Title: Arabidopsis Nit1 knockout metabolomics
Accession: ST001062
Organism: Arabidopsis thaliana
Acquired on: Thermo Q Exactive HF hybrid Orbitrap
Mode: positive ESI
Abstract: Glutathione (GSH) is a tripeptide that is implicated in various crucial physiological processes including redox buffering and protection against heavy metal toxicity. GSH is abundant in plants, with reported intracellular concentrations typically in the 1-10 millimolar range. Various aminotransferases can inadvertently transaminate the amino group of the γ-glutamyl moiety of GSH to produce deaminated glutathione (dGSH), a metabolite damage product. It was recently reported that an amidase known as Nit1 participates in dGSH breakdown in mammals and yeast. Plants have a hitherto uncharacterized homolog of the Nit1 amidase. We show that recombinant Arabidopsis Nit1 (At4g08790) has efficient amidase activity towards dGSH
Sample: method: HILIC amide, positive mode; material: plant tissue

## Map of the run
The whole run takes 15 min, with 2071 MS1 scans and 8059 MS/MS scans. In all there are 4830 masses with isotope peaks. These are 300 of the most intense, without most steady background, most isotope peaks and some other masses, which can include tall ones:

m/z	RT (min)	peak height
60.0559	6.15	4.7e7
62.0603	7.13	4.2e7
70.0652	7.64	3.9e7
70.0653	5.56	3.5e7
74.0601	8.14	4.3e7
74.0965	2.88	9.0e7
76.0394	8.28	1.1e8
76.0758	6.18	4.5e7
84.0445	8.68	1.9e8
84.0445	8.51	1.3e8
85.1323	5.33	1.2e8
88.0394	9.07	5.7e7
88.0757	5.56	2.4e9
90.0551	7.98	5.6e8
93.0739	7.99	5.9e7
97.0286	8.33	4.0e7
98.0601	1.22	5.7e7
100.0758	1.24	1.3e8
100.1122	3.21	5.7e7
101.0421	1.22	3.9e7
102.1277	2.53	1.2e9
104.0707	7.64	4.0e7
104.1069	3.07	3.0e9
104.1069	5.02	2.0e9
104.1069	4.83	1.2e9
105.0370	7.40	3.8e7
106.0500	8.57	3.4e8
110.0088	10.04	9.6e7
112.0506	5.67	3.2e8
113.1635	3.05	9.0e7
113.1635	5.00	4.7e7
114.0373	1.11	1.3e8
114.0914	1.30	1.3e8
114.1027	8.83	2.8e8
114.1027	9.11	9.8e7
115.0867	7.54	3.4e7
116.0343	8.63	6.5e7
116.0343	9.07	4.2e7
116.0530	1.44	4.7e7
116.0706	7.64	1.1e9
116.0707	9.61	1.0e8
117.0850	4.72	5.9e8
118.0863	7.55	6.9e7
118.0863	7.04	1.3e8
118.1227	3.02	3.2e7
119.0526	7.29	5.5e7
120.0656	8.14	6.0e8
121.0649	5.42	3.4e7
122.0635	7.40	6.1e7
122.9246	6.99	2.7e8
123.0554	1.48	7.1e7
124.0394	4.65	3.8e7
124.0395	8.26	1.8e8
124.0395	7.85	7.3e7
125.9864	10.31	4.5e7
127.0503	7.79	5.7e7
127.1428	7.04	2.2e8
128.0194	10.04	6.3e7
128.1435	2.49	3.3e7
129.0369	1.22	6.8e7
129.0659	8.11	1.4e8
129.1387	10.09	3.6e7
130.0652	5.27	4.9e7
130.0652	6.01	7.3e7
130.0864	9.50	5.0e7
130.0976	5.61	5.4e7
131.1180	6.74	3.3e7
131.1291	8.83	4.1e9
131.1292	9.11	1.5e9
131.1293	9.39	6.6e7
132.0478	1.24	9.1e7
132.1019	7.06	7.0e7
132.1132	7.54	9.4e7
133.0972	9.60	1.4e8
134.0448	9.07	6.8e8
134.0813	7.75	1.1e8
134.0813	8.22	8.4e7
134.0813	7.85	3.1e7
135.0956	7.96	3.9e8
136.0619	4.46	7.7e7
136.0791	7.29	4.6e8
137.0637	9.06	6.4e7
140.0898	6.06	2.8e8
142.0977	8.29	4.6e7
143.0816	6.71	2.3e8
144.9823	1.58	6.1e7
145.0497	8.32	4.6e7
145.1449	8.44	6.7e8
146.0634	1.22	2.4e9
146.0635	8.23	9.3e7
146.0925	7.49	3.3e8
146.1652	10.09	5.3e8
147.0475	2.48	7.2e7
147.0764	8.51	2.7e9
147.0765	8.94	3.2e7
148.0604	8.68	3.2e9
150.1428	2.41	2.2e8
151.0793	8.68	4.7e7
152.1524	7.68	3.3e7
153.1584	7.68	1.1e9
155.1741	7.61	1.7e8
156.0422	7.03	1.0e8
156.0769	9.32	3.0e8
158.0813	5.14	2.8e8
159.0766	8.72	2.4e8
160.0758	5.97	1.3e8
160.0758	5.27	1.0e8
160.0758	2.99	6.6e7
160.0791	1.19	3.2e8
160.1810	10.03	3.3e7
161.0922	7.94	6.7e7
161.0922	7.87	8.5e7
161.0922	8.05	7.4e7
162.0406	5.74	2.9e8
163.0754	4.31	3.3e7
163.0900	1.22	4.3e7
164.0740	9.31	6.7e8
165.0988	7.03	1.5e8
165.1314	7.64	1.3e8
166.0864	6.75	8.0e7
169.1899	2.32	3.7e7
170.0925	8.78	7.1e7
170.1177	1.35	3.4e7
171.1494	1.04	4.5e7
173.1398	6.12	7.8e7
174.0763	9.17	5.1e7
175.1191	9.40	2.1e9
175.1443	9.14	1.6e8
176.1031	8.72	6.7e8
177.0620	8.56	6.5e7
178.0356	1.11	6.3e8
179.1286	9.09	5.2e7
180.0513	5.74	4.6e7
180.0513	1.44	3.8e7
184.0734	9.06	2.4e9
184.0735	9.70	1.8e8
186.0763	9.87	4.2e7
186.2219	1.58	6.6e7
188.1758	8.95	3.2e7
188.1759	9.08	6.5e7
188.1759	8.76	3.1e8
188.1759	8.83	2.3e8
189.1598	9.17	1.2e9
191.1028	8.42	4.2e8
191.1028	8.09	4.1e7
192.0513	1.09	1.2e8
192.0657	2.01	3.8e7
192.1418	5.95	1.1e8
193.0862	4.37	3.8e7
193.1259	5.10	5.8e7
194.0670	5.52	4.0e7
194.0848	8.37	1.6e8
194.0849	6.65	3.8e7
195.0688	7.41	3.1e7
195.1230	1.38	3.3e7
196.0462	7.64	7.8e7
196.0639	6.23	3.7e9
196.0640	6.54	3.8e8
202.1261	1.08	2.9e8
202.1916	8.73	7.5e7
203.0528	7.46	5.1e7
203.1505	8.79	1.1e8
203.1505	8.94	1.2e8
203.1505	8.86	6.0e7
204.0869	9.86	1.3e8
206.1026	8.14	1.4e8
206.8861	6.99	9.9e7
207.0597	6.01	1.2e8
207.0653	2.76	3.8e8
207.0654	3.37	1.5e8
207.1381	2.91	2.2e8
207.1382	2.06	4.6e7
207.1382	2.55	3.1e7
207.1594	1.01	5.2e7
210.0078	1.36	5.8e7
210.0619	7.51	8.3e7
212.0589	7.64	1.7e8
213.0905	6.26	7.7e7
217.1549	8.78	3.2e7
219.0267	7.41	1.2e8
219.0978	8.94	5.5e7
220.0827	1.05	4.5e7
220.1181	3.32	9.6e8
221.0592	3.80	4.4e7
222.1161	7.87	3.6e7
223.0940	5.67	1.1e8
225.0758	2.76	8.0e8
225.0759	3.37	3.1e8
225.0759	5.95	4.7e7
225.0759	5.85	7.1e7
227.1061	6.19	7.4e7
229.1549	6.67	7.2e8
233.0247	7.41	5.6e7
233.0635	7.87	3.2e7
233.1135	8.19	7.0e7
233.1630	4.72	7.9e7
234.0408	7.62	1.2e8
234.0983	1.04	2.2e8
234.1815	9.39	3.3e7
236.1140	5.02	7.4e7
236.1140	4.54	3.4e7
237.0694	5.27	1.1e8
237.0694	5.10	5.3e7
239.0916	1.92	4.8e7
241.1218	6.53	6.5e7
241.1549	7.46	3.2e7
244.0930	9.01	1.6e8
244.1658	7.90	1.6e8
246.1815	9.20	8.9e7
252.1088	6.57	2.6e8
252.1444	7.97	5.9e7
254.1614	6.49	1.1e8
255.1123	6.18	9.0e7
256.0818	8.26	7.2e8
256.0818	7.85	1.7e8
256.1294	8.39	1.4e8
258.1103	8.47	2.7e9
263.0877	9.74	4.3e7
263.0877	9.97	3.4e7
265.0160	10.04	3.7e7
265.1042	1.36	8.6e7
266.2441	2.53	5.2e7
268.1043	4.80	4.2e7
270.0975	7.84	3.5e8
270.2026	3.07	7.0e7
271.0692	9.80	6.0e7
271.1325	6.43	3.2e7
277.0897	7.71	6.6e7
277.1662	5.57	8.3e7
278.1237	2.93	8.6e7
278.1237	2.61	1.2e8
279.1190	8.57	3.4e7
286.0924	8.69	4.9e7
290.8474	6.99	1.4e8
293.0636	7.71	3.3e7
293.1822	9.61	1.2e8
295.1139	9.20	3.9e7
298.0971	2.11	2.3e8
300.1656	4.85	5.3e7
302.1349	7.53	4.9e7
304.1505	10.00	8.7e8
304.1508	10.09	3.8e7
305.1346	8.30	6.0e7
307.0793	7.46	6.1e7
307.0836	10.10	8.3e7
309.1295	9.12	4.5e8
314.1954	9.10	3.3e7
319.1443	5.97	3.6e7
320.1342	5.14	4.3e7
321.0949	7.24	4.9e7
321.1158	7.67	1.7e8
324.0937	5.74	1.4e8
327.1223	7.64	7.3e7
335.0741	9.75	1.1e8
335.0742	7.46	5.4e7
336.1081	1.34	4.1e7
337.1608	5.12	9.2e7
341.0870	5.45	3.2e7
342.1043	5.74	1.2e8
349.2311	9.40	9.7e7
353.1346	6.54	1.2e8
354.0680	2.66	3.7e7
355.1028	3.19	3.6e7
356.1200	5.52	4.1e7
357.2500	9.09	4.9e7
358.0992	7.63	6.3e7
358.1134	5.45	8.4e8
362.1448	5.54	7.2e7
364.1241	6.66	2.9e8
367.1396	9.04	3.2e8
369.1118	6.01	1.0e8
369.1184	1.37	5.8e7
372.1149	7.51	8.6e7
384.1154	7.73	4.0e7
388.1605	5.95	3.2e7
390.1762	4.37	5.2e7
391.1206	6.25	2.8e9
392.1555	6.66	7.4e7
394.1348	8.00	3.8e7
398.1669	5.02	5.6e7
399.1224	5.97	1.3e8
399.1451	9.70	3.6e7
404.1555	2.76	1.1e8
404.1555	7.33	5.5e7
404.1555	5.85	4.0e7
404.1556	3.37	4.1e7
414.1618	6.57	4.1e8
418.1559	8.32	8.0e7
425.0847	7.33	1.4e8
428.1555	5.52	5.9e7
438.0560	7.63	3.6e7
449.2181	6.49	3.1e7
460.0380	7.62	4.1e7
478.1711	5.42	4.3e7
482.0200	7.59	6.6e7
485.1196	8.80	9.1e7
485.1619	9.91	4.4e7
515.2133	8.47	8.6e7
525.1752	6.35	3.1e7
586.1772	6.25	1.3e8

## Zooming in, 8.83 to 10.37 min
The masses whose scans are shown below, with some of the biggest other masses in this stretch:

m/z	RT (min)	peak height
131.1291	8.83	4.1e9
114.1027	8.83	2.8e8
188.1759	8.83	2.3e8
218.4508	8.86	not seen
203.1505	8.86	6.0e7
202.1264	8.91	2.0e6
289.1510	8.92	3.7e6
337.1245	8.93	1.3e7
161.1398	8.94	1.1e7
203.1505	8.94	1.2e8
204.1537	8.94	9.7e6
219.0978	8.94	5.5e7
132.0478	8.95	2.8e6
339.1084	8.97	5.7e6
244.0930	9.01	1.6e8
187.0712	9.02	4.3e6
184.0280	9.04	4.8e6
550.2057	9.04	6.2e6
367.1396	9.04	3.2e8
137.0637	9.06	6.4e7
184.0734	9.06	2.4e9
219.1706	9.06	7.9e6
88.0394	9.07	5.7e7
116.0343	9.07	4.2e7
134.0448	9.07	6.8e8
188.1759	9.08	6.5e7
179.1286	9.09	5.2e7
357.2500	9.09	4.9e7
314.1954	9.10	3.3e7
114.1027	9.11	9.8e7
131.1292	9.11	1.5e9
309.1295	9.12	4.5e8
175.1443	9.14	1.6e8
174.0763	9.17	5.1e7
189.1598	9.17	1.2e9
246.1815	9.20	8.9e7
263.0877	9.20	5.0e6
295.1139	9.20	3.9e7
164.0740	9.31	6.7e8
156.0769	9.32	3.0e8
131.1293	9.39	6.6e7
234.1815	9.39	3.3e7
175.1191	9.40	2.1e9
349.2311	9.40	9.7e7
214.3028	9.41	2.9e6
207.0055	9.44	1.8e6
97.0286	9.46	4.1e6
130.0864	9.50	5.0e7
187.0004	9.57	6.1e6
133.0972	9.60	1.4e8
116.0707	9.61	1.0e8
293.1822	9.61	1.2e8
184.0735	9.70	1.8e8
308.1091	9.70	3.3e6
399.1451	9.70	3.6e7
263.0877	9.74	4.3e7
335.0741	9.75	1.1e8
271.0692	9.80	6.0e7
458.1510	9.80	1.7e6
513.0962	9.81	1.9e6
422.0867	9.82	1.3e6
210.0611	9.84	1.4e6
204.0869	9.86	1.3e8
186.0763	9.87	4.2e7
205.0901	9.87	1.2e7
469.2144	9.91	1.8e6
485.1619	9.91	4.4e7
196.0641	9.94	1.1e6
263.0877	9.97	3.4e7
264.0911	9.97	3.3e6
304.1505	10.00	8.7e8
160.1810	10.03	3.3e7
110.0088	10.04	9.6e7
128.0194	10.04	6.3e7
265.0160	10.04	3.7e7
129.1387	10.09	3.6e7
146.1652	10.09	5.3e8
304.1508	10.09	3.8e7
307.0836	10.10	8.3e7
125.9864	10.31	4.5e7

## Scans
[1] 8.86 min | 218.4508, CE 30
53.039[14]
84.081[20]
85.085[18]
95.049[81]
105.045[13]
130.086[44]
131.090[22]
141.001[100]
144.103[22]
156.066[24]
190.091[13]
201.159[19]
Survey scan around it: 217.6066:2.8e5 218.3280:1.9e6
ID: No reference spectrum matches. No confident formula.

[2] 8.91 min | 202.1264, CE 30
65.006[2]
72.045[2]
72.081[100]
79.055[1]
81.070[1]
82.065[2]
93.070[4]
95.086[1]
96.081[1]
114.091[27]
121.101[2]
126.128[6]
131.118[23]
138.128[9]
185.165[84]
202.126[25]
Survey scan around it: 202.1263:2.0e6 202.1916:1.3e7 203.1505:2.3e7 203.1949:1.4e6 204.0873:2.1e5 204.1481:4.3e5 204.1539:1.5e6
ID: [M+H]+ of C10H19NOS; best candidate, uncertain: 9-methanesulfinylnonanenitrile, C[S+]([O-])CCCCCCCCC#N. The spectrum may be mixed.
Candidates for C10H19NOS [M+H]+, with the chance of each: 9-methanesulfinylnonanenitrile, C[S+]([O-])CCCCCCCCC#N (58%); none of these (42%)
Annotated peaks: 72.081 C4H10N+; 93.070 C7H9+; 114.091 C6H12NO+ (loss of C4H8S); 126.128 C8H16N+ (loss of C2H4OS); 138.128 C9H16N+ (loss of CH4OS); 202.126 C10H20NOS+ (precursor)

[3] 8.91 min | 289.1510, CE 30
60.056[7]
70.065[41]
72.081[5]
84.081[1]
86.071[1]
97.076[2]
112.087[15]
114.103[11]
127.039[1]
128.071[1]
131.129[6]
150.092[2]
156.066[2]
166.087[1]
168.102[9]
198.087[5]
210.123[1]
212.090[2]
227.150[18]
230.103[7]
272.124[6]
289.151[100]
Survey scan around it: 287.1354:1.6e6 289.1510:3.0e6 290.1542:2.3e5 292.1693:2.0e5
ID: Ion C11H21N4O5+, likely [M+H]+ of C11H20N4O5; structure open.
Annotated peaks: 70.065 C4H8N+; 72.081 C4H10N+; 97.076 C5H9N2+; 112.087 C5H10N3+; 114.103 C5H12N3+; 131.129 C5H15N4+; 150.092 C9H12NO+; 168.102 C9H14NO2+; 198.087 C8H12N3O3+ (loss of C3H9NO2); 227.150 C10H19N4O2+ (loss of CH2O3); 230.103 C10H16NO5+ (loss of CH5N3); 272.124 C11H18N3O5+ (loss of NH3); 289.151 C11H21N4O5+ (precursor)

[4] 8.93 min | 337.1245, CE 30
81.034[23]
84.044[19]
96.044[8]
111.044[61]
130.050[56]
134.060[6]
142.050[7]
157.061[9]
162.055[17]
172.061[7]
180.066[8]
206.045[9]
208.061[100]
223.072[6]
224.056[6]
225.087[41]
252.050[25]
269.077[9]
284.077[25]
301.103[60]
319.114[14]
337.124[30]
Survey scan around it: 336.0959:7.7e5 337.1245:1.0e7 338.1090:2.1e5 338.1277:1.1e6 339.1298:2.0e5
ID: Ion C12H21N2O9+, likely [M+H]+ of C12H20N2O9; structure open. Class: Carboxylic acids and derivatives.
Annotated peaks: 81.034 C5H5O+; 84.044 C4H6NO+; 96.044 C5H6NO+; 111.044 C6H7O2+; 130.050 C5H8NO3+; 134.060 C8H8NO+; 142.050 C6H8NO3+; 157.061 C6H9N2O3+; 162.055 C9H8NO2+; 172.061 C7H10NO4+; 180.066 C9H10NO3+; 206.045 C10H8NO4+; 208.061 C10H10NO4+; 223.072 C10H11N2O4+; 224.056 C10H10NO5+; 225.087 C10H13N2O4+; 252.050 C11H10NO6+; 269.077 C11H13N2O6+; 284.077 C12H14NO7+ (loss of 2 H2O + NH3); 301.103 C12H17N2O7+ (loss of 2 H2O); 319.114 C12H19N2O8+ (loss of H2O); 337.124 C12H21N2O9+ (precursor)

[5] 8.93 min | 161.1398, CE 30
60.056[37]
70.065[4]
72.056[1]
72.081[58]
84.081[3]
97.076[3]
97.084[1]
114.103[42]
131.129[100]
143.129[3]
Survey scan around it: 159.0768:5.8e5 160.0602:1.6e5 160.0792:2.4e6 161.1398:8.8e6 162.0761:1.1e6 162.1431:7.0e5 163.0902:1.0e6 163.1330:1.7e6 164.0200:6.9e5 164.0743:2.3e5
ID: Ion C6H17N4O+, likely [M+H]+ of C6H16N4O; structure open. Class: Organonitrogen compounds.
Candidates for C6H16N4O [M+H]+, with the chance of each: NC(N)=NCCCCNCO (in silico) (15%); NCCCCN=C(N)NCO (in silico) (5%); none of these (80%)
Annotated peaks: 72.081 C4H10N+ (loss of C2H7N3O); 114.103 C5H12N3+ (loss of CH5NO); 131.129 C5H15N4+ (loss of CH2O)

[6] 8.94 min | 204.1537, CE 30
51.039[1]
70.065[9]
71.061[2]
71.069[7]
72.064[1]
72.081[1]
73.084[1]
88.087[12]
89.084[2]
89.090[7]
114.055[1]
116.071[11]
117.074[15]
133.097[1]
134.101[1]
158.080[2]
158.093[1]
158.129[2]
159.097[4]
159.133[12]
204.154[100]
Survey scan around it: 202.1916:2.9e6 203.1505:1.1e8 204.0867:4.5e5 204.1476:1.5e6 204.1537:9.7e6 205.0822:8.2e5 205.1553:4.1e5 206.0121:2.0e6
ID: Ion formula C8H19N4O2+; adduct and structure open. The selected precursor is its M+1 isotope peak.

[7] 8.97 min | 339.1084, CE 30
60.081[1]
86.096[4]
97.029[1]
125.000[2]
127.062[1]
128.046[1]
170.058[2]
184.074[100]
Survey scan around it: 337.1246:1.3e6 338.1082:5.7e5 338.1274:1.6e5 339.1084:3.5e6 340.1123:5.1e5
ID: [2M+H]+ of C4H12NO4P, probably Demanyl phosphate, CN(C)CCOP(=O)(O)O. Class: Organic phosphoric acids and derivatives. Another ion of the same compound would help confirm this.
Annotated peaks: 86.096 C5H12N+; 184.074 C5H15NO4P+

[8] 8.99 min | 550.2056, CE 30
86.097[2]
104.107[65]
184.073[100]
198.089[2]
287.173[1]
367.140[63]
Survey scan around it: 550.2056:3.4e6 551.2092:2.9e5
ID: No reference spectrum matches. Formula candidates: C23H37NO12P+, score 0.73; C28H33NNaO9+, score 0.26. Assuming C23H37NO12P+: fragment formulas: 367.140 C18H23O8+, 184.073 C5H15NO4P+, 104.107 C5H14NO+.

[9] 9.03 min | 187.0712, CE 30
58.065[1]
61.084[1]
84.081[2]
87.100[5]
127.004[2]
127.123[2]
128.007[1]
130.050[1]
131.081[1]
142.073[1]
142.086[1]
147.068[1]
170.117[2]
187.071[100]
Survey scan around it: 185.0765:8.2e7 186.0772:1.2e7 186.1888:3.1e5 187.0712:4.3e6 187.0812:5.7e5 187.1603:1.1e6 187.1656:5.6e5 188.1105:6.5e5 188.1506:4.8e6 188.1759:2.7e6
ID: Ion formula C7H11N2O4+; adduct and structure open. A better scan would help confirm this.

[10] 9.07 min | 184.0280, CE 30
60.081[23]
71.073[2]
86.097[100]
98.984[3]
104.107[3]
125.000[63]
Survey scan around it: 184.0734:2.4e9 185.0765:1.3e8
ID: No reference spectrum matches. No confident formula. Fragments with one fitting formula: 60.081 C3H10N+. The spectrum may be mixed.

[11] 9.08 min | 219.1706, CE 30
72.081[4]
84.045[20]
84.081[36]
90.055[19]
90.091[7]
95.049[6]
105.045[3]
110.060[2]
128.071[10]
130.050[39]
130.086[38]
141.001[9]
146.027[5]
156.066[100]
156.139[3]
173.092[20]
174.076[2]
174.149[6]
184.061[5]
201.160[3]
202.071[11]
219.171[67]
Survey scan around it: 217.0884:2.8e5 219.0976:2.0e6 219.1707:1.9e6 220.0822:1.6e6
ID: Ion C10H23N2O3+, likely [M+H]+ of C10H22N2O3; structure open. The spectrum may be mixed.

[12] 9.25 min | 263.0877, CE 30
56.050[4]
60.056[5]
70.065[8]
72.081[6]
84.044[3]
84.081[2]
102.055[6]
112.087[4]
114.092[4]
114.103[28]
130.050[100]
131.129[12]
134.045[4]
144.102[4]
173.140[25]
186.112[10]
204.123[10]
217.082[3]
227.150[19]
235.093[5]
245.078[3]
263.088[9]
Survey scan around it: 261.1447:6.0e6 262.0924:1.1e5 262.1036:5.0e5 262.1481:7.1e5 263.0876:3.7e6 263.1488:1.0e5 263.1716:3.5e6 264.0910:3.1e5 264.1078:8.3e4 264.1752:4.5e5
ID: Ion C9H15N2O7+, likely [M+H]+ of C9H14N2O7; structure open. Class: Carboxylic acids and derivatives.
Candidates for C9H14N2O7 [M+H]+, with the chance of each: O=CN(CCN(CC(=O)O)CC(=O)O)CC(=O)O (in silico) (22%); none of these (78%)
Annotated peaks: 70.065 C4H8N+; 72.081 C4H10N+; 102.055 C4H8NO2+; 114.092 C6H12NO+; 130.050 C5H8NO3+; 134.045 C4H8NO4+; 235.093 C8H15N2O6+ (loss of CO); 263.088 C9H15N2O7+ (precursor)

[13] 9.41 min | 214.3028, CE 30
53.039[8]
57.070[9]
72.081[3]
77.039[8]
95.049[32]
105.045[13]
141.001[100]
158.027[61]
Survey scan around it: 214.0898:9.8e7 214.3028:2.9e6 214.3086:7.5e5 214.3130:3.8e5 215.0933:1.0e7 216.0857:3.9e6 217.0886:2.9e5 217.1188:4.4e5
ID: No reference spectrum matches. No confident formula. The spectrum may be mixed.

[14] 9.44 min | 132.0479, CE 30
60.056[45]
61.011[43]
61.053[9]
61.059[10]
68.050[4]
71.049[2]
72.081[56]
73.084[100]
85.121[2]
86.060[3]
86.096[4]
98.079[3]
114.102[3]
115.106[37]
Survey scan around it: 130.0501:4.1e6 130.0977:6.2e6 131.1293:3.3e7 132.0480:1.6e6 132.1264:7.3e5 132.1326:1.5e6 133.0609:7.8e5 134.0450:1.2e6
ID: Best ion formula, uncertain: C5H10NOS+. The spectrum may be mixed.

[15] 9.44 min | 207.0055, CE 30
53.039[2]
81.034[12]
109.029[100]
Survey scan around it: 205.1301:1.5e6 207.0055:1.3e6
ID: Ion C6H8O6P+, likely [M+H]+ of C6H7O6P; structure open.
Candidates for C6H7O6P [M+H]+, with the chance of each: 4-(phosphooxymethyl)-2-furancarboxaldehyde, O=Cc1cc(COP(=O)(O)O)co1 (12%); (5-formylfuran-2-yl)methyl dihydrogen phosphate, O=Cc1ccc(COP(=O)(O)O)o1 (in silico) (12%); none of these (76%)
Annotated peaks: 81.034 C5H5O+; 109.029 C6H5O2+ (loss of H3PO4)

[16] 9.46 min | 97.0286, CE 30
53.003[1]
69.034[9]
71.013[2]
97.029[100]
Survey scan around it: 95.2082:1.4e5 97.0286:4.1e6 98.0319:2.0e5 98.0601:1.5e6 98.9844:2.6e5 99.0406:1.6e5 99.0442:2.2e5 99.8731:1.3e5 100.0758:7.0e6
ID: Ion C5H5O2+, likely [M+H]+ of C5H4O2; structure open.
Candidates for C5H4O2 [M+H]+, with the chance of each: 4-Pyrone, O=c1ccocc1 (7%); 2,5-dioxabicyclo[4.1.0]hepta-1(6),3-diene, C1=COC2=C(C2)O1 (5%); none of these (88%)
Annotated peaks: 53.003 C3HO+ (loss of C2H4O); 69.034 C4H5O+ (loss of CO); 71.013 C3H3O2+ (loss of C2H2); 97.029 C5H5O2+ (precursor)

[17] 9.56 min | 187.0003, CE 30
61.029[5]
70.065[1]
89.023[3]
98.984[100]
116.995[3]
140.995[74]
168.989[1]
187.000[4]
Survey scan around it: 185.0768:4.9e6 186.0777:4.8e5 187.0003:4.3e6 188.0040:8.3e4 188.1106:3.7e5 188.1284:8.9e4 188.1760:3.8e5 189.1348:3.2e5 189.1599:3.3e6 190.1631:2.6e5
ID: [M+H]+ of C3H7O7P, probably 3-phosphoglyceric acid, O=C(O)C(O)COP(=O)(O)O. Class: Organooxygen compounds.
Candidates for C3H7O7P [M+H]+, with the chance of each: 3-phosphoglyceric acid, O=C(O)C(O)COP(=O)(O)O (72%); 2-phosphoglyceric acid, O=C(O)C(CO)OP(=O)(O)O (7%); none of these (21%)
Annotated peaks: 61.029 C2H5O2+; 98.984 H4O4P+ (loss of C3H4O3); 140.995 C2H6O5P+ (loss of CH2O2); 187.000 C3H8O7P+ (precursor)

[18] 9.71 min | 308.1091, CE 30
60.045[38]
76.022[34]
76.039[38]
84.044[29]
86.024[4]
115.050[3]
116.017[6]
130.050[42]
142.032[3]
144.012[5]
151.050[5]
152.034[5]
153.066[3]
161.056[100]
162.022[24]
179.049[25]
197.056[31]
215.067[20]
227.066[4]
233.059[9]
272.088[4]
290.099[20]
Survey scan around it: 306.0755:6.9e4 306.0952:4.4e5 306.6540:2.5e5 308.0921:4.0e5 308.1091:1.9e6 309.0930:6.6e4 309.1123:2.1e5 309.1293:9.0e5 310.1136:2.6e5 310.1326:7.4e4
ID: Best ion formula, uncertain: C10H18N3O8+.
Annotated peaks: 60.045 C2H6NO+; 76.039 C2H6NO2+; 84.044 C4H6NO+; 86.024 C3H4NO2+; 130.050 C5H8NO3+; 151.050 C7H7N2O2+; 152.034 C7H6NO3+; 161.056 C5H9N2O4+; 197.056 C8H9N2O4+; 215.067 C8H11N2O5+ (loss of C2H7NO3); 290.099 C10H16N3O7+ (loss of H2O)

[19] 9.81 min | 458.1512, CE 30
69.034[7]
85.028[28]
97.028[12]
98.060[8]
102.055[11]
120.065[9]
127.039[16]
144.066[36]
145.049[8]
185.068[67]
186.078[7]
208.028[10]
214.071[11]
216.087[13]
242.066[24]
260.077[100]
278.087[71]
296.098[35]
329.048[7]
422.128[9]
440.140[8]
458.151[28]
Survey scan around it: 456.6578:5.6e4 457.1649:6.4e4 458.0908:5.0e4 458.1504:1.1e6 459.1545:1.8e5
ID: Best ion formula, uncertain: C16H28NO14+.
Annotated peaks: 69.034 C4H5O+; 85.028 C4H5O2+; 97.028 C5H5O2+; 98.060 C5H8NO+; 102.055 C4H8NO2+; 120.065 C4H10NO3+; 127.039 C6H7O3+; 144.066 C6H10NO3+; 145.049 C6H9O4+; 185.068 C8H11NO4+•; 214.071 C9H12NO5+; 216.087 C9H14NO5+; 242.066 C10H12NO6+; 260.077 C10H14NO7+; 278.087 C10H16NO8+; 296.098 C10H18NO9+; 422.128 C16H24NO12+ (loss of 2 H2O); 440.140 C16H26NO13+ (loss of H2O); 458.151 C16H28NO14+ (precursor)

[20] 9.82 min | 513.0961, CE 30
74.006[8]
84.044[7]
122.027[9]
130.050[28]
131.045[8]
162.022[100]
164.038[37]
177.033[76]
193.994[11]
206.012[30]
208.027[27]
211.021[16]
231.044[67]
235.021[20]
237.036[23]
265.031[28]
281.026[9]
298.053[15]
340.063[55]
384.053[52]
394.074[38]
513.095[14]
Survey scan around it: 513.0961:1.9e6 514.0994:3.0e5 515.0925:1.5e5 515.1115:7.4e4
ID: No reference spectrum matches. Formula candidates: C16H25N4O11S2+, score 0.11. Mass differences fit C5H7NO3 to 384.053. Fragments with one fitting formula: 130.050 C5H8NO3+, 84.044 C4H6NO+.

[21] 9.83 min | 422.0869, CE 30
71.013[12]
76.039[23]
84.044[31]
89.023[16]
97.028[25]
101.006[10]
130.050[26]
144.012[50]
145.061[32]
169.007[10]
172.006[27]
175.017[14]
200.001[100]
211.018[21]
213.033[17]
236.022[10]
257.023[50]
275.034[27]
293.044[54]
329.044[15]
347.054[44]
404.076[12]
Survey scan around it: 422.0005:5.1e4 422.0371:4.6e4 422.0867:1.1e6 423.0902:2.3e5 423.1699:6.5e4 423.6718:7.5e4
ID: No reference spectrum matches. Formula candidates: C14H20N3O10S+, score 0.89. If right, neutral C14H19N3O10S, [M+H]+. Assuming C14H20N3O10S+: peaks explained: 404.076 C14H18N3O9S+, 347.054 C12H15N2O8S+, 329.044 C12H13N2O7S+, 293.044 C9H13N2O7S+, 275.034 C9H11N2O6S+, 257.023 C9H9N2O5S+, 236.022 C7H10NO6S+, 213.033 C8H9N2O3S+, 211.018 C8H7N2O3S+, 200.001 C7H6NO4S+, 172.006 C6H6NO3S+, 169.007 C6H5N2O2S+, 145.061 C5H9N2O3+, 144.012 C5H6NO2S+, 130.050 C5H8NO3+, 101.006 C4H5OS+, 97.028 C5H5O2+, 89.023 C3H5O3+, 84.044 C4H6NO+, 76.039 C2H6NO2+, 71.013 C3H3O2+. Mass differences fit H2O to 404.076, C2H5NO2 to 347.054, C5H7NO3 to 293.044.

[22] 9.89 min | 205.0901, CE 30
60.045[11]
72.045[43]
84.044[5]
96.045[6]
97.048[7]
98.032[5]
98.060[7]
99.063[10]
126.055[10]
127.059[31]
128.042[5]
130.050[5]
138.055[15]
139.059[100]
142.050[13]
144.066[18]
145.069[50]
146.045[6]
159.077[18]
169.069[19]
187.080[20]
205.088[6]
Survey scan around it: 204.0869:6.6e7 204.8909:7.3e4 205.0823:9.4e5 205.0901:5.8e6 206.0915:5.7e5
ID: Ion formula C8H14NO5+; adduct and structure open. The selected precursor is its M+1 isotope peak.

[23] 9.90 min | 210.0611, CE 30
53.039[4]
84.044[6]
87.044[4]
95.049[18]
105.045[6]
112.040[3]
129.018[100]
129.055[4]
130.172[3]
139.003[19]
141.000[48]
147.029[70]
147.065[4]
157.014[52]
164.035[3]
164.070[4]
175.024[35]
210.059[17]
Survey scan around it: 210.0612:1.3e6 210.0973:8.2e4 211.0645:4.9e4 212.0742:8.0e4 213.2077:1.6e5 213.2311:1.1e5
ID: [M+NH4]+ of C6H8O7, probably Citric acid, O=C(O)CC(O)(CC(=O)O)C(=O)O. Class: Carboxylic acids and derivatives.
Candidates for C6H8O7 [M+NH4]+, with the chance of each: Citric acid, O=C(O)CC(O)(CC(=O)O)C(=O)O (75%); 2-(dioxiran-3-ylmethyl)-2-hydroxybutanedioic acid, O=C(O)CC(O)(CC1OO1)C(=O)O (8%); none of these (17%)
Annotated peaks: 53.039 C4H5+; 129.018 C5H5O4+; 147.029 C5H7O5+ (loss of CH5NO2); 157.014 C6H5O5+ (loss of 2 H2O + NH3); 175.024 C6H7O6+ (loss of H2O + NH3); 210.059 C6H12NO7+ (precursor)

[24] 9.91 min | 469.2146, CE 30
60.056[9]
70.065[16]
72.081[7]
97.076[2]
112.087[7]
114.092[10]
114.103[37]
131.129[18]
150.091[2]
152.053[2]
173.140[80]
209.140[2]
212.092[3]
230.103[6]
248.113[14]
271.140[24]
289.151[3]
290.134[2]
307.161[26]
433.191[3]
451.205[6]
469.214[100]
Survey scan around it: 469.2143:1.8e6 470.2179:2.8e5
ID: Ion C17H33N4O11+, likely [M+H]+ of C17H32N4O11; structure open.
Annotated peaks: 70.065 C4H8N+; 72.081 C4H10N+; 112.087 C5H10N3+; 114.092 C6H12NO+; 114.103 C5H12N3+; 131.129 C5H15N4+; 173.140 C7H17N4O+; 230.103 C10H16NO5+; 248.113 C10H18NO6+; 271.140 C11H19N4O4+; 289.151 C11H21N4O5+; 307.161 C11H23N4O6+; 451.205 C17H31N4O10+ (loss of H2O); 469.214 C17H33N4O11+ (precursor)

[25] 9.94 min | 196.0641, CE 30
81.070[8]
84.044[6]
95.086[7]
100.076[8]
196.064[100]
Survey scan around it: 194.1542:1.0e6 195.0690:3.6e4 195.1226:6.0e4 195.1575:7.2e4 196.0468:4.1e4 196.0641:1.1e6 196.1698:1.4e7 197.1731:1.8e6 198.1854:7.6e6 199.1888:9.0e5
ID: Likely MES, O=S(=O)(O)CCN1CCOCC1 or a close isomer (C6H13NO4S, [M+H]+). The spectrum may be mixed.
Candidates for C6H13NO4S [M+H]+, with the chance of each: MES, O=S(=O)(O)CCN1CCOCC1 (47%); none of these (53%)
Annotated peaks: 81.070 C6H9+; 84.044 C4H6NO+; 100.076 C5H10NO+ (loss of CH4O3S); 196.064 C6H14NO4S+ (precursor)

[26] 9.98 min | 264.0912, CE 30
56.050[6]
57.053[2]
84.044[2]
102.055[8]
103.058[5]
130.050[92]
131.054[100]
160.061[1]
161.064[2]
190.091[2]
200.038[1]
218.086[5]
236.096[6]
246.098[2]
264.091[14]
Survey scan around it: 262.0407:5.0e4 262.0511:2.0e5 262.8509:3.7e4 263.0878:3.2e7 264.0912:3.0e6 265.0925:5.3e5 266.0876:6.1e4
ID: Ion formula C9H15N2O7+; adduct and structure open. The selected precursor is its M+1 isotope peak.

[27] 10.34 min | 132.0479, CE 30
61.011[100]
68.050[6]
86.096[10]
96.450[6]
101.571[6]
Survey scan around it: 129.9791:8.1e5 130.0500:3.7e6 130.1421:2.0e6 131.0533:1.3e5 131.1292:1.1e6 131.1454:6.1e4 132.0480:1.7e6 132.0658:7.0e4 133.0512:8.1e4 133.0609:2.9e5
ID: Ion formula C5H10NOS+; adduct and structure open.
Annotated peaks: 61.011 C2H5S+ (loss of C3H5NO); 68.050 C4H6N+ (loss of CH4OS)

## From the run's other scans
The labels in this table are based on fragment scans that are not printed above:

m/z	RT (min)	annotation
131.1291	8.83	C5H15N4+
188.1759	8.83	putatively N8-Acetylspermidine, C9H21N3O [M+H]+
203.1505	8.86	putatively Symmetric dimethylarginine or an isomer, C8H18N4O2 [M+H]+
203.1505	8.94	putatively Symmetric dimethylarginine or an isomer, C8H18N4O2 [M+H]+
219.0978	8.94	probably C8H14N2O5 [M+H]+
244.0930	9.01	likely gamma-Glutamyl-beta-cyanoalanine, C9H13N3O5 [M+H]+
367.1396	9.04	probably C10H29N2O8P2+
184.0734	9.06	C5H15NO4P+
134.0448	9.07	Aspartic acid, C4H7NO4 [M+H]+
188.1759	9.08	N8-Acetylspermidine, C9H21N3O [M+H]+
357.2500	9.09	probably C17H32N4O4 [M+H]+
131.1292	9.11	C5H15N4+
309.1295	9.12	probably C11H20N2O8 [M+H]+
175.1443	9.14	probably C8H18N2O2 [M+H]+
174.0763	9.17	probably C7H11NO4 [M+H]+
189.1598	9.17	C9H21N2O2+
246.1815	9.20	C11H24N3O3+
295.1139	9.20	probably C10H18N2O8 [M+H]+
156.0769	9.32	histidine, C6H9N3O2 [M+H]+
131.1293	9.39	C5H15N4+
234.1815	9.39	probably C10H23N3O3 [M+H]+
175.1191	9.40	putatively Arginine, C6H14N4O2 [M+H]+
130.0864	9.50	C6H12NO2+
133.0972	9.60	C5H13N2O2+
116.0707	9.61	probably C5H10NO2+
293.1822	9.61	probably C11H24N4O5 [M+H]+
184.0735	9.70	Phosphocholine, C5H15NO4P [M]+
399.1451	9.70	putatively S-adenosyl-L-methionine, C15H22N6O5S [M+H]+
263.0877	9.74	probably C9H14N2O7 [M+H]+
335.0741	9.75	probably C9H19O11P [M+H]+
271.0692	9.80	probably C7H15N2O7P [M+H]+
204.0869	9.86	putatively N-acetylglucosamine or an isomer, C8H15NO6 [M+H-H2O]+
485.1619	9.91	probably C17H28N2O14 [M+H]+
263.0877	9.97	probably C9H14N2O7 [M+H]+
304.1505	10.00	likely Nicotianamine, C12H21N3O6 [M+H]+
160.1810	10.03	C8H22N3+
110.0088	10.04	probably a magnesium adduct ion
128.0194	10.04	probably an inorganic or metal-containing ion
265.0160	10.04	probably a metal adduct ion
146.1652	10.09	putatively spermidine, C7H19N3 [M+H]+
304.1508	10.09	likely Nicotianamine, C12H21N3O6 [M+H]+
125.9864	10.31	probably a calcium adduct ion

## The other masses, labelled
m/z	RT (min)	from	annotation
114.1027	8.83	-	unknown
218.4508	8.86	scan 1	unknown
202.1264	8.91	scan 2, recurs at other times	tentatively 9-methanesulfinylnonanenitrile, C10H19NOS [M+H]+ (the spectrum may be mixed) (perhaps background, or a peak's tail)
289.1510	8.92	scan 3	probably C11H20N4O5 [M+H]+
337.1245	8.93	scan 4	probably C12H20N2O9 [M+H]+
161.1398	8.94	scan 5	probably C6H16N4O [M+H]+
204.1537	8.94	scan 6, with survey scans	probably an isotope peak of 203.1505
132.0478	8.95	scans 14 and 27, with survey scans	probably an isotope peak of 130.0501, and not the ion that its scan alone suggests
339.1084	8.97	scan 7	likely Demanyl phosphate, C4H12NO4P [2M+H]+
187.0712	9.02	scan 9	probably C7H11N2O4+
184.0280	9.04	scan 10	unknown
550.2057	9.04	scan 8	unknown
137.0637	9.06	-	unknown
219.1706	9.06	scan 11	probably C10H22N2O3 [M+H]+ (the spectrum may be mixed)
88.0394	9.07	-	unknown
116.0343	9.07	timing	probably [M+H-H2O]+ of the molecule that gives 134.0448 (Aspartic acid)
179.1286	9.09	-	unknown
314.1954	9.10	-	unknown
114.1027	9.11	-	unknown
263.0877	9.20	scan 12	probably C9H14N2O7 [M+H]+
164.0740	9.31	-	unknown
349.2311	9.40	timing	probably [2M+H]+ of the molecule that gives 175.1191 (putatively Arginine)
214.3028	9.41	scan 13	unknown
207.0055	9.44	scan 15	probably C6H7O6P [M+H]+
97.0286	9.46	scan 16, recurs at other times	probably C5H4O2 [M+H]+ (perhaps background, or a peak's tail)
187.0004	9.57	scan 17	likely 3-phosphoglyceric acid, C3H7O7P [M+H]+
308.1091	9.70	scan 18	tentatively C10H18N3O8+
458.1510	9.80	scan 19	tentatively C16H28NO14+
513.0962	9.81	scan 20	unknown
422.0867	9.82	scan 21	unknown
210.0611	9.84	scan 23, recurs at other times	likely Citric acid, C6H8O7 [M+NH4]+ (perhaps background, or a peak's tail)
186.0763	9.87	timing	probably [M+H-2H2O]+ of the molecule that gives 204.0869 (putatively N-acetylglucosamine or an isomer)
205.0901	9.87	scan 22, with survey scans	probably an isotope peak of 204.0869
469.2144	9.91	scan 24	probably C17H32N4O11 [M+H]+
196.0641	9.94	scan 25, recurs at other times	likely MES or an isomer, C6H13NO4S [M+H]+ (the spectrum may be mixed), usually a lab contaminant (perhaps background, or a peak's tail)
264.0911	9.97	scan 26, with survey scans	probably an isotope peak of 263.0877
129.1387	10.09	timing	probably [M+H-NH3]+ of the molecule that gives 146.1652 (putatively spermidine)
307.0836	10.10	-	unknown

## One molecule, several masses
- At 9.07 min, 2 masses probably come from one molecule, Aspartic acid (C4H7NO4): 134.0448 [M+H]+ and 116.0343 [M+H-H2O]+.
- At 9.40 min, 2 masses probably come from one molecule, putatively Arginine (C6H14N4O2): 175.1191 [M+H]+ and 349.2311 [2M+H]+.
- At 9.86 min, 2 masses probably come from one molecule, putatively N-acetylglucosamine or an isomer (C8H15NO6): 204.0869 [M+H-H2O]+ and 186.0763 [M+H-2H2O]+.
- At 10.09 min, 2 masses probably come from one molecule, putatively spermidine (C7H19N3): 146.1652 [M+H]+ and 129.1387 [M+H-NH3]+.